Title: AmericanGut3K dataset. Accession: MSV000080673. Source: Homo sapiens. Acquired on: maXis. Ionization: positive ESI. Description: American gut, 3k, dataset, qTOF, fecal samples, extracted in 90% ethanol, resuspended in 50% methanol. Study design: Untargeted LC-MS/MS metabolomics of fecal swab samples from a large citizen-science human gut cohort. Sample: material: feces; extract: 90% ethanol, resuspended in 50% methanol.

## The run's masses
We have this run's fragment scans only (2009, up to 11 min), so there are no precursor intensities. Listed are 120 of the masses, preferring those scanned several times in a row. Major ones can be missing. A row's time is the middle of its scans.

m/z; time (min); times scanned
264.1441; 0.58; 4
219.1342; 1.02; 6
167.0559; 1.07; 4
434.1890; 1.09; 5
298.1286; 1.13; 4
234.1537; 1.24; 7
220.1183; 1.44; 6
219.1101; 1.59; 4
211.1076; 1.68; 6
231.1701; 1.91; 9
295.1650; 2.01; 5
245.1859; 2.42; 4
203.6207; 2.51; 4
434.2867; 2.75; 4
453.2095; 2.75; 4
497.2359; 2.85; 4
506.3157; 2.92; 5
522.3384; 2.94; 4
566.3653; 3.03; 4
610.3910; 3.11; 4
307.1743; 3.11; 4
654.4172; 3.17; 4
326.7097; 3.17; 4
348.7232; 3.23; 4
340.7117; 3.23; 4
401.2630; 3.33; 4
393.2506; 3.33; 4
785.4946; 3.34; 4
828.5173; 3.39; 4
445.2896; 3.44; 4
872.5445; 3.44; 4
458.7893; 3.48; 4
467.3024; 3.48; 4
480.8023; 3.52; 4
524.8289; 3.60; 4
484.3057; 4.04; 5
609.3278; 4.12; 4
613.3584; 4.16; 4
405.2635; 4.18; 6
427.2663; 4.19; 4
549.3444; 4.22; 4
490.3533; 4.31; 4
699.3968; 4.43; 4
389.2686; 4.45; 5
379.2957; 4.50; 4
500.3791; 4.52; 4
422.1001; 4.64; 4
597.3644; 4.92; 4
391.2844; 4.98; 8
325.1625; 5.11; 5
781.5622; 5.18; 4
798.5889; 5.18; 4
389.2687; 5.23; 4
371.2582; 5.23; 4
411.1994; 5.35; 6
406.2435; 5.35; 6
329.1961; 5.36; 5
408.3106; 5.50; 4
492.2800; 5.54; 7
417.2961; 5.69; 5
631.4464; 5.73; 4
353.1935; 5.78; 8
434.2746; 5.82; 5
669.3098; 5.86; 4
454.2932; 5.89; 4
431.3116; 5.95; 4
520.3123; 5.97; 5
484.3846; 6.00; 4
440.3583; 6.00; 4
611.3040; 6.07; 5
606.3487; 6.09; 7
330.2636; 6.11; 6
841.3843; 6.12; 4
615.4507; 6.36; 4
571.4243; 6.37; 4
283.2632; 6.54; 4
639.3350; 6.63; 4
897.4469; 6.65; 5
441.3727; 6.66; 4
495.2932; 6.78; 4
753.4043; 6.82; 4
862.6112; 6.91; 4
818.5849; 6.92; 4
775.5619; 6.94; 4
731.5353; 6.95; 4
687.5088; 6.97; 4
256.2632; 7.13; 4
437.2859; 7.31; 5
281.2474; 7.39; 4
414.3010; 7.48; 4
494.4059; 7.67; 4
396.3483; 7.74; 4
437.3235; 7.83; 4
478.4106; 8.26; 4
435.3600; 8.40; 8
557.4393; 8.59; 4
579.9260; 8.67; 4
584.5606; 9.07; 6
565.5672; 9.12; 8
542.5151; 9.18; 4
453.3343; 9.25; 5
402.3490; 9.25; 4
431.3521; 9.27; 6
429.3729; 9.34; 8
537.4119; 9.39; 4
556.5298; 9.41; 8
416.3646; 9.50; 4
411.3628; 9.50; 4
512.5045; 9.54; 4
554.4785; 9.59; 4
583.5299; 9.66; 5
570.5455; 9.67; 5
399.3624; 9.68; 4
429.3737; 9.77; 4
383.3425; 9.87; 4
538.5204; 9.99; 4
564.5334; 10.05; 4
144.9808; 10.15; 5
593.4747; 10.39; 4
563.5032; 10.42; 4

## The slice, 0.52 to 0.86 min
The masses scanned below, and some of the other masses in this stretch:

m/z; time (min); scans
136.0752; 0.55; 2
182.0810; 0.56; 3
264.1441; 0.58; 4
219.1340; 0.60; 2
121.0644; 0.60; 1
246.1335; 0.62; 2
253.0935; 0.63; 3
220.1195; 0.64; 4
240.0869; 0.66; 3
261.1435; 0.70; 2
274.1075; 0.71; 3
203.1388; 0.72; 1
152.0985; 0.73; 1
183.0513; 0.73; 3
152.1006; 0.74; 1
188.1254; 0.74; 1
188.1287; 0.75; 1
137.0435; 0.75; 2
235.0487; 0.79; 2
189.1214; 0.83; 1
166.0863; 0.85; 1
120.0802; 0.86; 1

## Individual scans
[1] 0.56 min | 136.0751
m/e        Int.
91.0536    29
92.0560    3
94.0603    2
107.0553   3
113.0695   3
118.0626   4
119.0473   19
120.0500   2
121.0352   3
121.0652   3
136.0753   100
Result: Ion formula C8H10NO+; adduct and structure open. A better scan would help confirm this.

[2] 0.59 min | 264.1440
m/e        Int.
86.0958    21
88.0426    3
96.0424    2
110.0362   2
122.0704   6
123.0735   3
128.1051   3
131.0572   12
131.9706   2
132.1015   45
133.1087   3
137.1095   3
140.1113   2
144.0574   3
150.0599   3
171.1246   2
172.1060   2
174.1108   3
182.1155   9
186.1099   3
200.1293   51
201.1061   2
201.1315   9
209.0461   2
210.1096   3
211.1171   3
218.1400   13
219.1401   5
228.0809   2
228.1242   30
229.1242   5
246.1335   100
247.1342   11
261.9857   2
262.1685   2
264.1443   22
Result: Likely formula C11H21NO6 ([M+H]+, ion C11H22NO6+). A better scan would help confirm this. (p = 0.92).
Structure candidates for C11H21NO6 [M+H]+, most likely first:
- CC(C)CC(NCC(=O)C(O)C(O)CO)C(=O)O (17%)
- CC(C)CC(NCC1(O)OCC(O)C1O)C(=O)O (in silico) (5%)
- not listed (78%)

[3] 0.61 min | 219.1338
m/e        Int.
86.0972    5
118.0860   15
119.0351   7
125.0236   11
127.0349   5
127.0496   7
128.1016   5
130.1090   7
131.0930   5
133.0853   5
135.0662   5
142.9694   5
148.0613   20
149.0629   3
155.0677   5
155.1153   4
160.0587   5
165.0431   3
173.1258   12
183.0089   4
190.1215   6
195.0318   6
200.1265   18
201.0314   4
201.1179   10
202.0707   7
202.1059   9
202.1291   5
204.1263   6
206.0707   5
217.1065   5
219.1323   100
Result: Likely formula C9H18N2O4 ([M+H]+, ion C9H19N2O4+).

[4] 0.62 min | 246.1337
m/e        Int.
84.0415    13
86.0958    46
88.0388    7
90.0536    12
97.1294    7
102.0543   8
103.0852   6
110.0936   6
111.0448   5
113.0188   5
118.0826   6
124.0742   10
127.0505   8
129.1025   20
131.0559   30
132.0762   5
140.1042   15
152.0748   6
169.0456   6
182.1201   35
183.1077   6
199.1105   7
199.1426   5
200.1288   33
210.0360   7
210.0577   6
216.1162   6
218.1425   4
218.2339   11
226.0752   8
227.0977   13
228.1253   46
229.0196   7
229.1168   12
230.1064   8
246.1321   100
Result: Likely formula C11H19NO5 ([M+H]+, ion C11H20NO5+).

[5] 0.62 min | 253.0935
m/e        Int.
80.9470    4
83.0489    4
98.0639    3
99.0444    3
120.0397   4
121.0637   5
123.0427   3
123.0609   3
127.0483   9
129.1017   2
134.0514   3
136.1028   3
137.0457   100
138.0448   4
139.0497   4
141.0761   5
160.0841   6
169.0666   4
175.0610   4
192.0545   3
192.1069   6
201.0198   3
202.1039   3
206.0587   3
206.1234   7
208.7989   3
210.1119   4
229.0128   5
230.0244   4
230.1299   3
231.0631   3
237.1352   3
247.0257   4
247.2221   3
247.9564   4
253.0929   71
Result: Likely formula C10H12N4O4 ([M+H]+, ion C10H13N4O4+). (p = 0.86).
Structure candidates for C10H12N4O4 [M+H]+, most likely first:
- Deoxyinosine, O=c1[nH]cnc2c1ncn2C1CC(O)C(CO)O1 (12%)
- O=c1ncc2ncn(C3CC(O)C(CO)O3)c2[nH]1 (5%)
- O=c1[nH]cnc2c1ncn2C1OC(CO)CC1O (4%)
- not listed (79%)

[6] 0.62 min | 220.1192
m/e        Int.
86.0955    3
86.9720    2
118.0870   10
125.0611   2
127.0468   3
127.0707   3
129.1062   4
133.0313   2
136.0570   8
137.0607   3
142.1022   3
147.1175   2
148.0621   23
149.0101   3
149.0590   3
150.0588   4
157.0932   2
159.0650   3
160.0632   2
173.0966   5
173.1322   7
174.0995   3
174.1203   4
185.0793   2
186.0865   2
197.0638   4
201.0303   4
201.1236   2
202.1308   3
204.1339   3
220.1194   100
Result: Ion formula C10H14N5O+; adduct and structure open. A better scan would help confirm this.

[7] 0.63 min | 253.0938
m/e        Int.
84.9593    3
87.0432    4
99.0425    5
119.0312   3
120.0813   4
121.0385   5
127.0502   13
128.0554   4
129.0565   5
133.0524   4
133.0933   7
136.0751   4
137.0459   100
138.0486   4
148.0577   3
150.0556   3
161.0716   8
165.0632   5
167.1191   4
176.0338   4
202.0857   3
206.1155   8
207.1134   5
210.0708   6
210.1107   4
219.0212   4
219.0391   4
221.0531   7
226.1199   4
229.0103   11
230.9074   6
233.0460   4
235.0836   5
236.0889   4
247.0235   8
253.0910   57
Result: Tentatively Deoxyinosine, O=c1[nH]cnc2c1ncn2C1CC(O)C(CO)O1 or a related isomer (C10H12N4O4, [M+H]+). (p = 0.56).
Structure candidates for C10H12N4O4 [M+H]+, most likely first:
- Deoxyinosine, O=c1[nH]cnc2c1ncn2C1CC(O)C(CO)O1 (21%)
- O=c1[nH]cnc2ncn(C3CC(O)C(CO)O3)c12 (6%)
- O=c1[nH]cnc2c1ncn2C1OC(CO)CC1O (4%)
- O=c1[nH]cnc2c1ncn2C1COC(CO)C1O (4%)
- not listed (65%)

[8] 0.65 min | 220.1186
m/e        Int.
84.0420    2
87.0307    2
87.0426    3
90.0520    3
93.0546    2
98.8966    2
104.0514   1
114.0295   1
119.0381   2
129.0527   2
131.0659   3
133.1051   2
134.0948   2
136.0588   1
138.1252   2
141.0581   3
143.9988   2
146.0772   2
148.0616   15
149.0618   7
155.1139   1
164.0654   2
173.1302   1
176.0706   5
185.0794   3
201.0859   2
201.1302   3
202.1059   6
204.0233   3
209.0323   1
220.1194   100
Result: Ion formula C10H14N5O+; adduct and structure open. A better scan would help confirm this.

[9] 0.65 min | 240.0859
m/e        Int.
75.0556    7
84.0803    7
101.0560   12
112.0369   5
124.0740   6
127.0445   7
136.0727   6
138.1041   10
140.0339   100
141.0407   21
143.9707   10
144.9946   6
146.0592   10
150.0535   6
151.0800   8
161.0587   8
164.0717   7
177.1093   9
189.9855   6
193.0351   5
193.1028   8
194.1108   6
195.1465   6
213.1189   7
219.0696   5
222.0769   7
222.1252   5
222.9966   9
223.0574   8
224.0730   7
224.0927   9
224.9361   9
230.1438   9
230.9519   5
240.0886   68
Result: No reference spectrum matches. Ranked ion formulas (unconfirmed): C11H14NO5+ 0.86. If right, neutral C11H13NO5, [M+H]+. By mass alone: 140.0339 C6H6NO3+, 84.0803 C5H10N+.

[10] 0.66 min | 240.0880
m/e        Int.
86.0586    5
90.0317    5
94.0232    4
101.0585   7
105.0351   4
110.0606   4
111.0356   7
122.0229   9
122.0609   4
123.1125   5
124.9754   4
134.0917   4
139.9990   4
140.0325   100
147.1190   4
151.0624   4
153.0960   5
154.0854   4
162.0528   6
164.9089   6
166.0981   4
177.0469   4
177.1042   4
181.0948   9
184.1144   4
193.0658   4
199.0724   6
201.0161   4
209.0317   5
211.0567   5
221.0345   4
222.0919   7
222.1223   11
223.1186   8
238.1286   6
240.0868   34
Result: Best ion formula, uncertain: C11H14NO5+. A better scan would help confirm this. Much of the strong signal is not assigned to this ion.

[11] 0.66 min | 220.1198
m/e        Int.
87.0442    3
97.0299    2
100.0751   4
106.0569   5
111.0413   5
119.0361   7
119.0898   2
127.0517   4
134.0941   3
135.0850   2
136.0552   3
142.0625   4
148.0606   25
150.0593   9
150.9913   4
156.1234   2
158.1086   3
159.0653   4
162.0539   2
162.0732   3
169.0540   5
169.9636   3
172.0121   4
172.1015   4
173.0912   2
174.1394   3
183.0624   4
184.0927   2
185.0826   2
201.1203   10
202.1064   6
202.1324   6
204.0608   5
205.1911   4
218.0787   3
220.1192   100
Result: Ion formula C10H14N5O+; adduct and structure open. A better scan would help confirm this.

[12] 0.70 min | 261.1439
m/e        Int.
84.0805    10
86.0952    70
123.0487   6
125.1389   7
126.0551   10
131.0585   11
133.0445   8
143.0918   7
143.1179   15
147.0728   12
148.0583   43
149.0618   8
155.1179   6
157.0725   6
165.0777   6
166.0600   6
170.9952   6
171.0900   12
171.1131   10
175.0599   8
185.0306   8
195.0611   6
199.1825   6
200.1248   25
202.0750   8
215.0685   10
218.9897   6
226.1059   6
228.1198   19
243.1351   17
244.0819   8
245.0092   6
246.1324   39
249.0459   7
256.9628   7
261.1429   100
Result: Best ion formula, uncertain: C11H21N2O5+.

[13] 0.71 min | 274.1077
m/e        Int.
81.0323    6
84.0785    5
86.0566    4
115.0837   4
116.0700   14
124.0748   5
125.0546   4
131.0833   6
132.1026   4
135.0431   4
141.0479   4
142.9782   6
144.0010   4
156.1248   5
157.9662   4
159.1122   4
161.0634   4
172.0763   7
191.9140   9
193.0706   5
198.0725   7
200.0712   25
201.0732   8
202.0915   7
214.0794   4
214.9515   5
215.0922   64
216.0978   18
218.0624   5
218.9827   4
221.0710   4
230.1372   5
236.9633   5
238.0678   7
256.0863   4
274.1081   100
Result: Likely formula C15H15NO4 ([M+H]+, ion C15H16NO4+).

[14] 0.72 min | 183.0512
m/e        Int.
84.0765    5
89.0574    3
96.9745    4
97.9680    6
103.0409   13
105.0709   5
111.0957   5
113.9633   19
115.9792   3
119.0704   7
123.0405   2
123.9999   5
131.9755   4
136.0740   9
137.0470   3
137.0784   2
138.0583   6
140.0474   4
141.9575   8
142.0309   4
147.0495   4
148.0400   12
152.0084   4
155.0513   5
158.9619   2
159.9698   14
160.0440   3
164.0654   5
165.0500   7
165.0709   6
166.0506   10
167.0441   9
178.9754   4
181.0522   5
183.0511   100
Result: Best ion formula, uncertain: C6H7N4O3+. A better scan would help confirm this.

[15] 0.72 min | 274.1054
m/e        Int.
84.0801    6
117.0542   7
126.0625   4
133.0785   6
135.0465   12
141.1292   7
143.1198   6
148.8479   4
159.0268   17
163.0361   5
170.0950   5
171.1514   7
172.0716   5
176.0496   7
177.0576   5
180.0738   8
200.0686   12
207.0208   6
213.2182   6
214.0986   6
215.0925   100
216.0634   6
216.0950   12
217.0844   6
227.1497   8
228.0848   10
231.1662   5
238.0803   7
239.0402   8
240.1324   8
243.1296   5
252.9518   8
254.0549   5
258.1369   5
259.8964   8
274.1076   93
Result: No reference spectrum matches. Formula: undetermined. By mass alone: 117.0542 C5H9O3+, 84.0801 C5H10N+.

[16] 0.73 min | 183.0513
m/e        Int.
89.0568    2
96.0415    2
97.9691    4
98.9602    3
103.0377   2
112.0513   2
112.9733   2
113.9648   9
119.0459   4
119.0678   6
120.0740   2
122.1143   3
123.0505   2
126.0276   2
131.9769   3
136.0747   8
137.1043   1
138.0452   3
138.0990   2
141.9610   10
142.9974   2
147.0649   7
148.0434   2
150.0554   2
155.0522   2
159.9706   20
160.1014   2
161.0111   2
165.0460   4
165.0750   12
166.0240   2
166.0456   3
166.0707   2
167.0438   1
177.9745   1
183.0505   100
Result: Best ion formula, uncertain: C6H7N4O3+. A better scan would help confirm this.

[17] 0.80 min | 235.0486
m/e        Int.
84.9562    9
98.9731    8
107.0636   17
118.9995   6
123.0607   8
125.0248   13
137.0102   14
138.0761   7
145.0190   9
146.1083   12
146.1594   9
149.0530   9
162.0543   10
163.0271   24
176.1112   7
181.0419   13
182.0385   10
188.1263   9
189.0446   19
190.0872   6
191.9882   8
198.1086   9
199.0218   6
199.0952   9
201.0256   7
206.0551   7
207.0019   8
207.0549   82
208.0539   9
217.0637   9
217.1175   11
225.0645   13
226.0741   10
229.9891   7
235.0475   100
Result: Reads as metal adduct ion. A better scan would help confirm this. (p = 0.88)

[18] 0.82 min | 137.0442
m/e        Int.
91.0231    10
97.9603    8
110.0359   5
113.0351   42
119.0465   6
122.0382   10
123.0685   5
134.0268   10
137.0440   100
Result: Likely formula C4H8O5 ([M+H]+, ion C4H9O5+).

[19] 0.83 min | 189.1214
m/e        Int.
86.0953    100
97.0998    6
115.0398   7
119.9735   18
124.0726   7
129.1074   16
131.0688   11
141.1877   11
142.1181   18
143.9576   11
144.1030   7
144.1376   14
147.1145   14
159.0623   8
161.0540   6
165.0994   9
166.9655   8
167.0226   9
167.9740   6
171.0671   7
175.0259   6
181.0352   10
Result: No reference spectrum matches. Formula: undetermined. By mass alone: 86.0953 C5H12N+. Often a marker: 86.0953 (leucine or isoleucine immonium); isomers are possible.

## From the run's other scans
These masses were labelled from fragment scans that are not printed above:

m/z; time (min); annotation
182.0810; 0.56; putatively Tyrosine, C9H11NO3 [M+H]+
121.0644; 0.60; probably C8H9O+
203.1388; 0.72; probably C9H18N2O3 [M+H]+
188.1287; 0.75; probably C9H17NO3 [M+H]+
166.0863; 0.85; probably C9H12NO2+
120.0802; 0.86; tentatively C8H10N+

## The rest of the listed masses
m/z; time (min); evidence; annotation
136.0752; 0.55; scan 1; probably C8H10NO+
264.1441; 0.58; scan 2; probably C11H21NO6 [M+H]+
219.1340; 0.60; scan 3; probably C9H18N2O4 [M+H]+
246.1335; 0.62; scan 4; probably C11H19NO5 [M+H]+
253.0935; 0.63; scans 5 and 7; tentatively Deoxyinosine or an isomer, C10H12N4O4 [M+H]+
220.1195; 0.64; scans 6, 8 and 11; probably C10H14N5O+
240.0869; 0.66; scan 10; tentatively C11H14NO5+ (the spectrum may be mixed)
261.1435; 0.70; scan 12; tentatively C11H21N2O5+
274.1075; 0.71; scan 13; probably C15H15NO4 [M+H]+
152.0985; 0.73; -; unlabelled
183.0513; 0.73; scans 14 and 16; tentatively C6H7N4O3+
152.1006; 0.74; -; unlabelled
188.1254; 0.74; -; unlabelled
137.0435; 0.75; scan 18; probably C4H8O5 [M+H]+
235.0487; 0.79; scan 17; probably a metal adduct ion
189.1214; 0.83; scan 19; unlabelled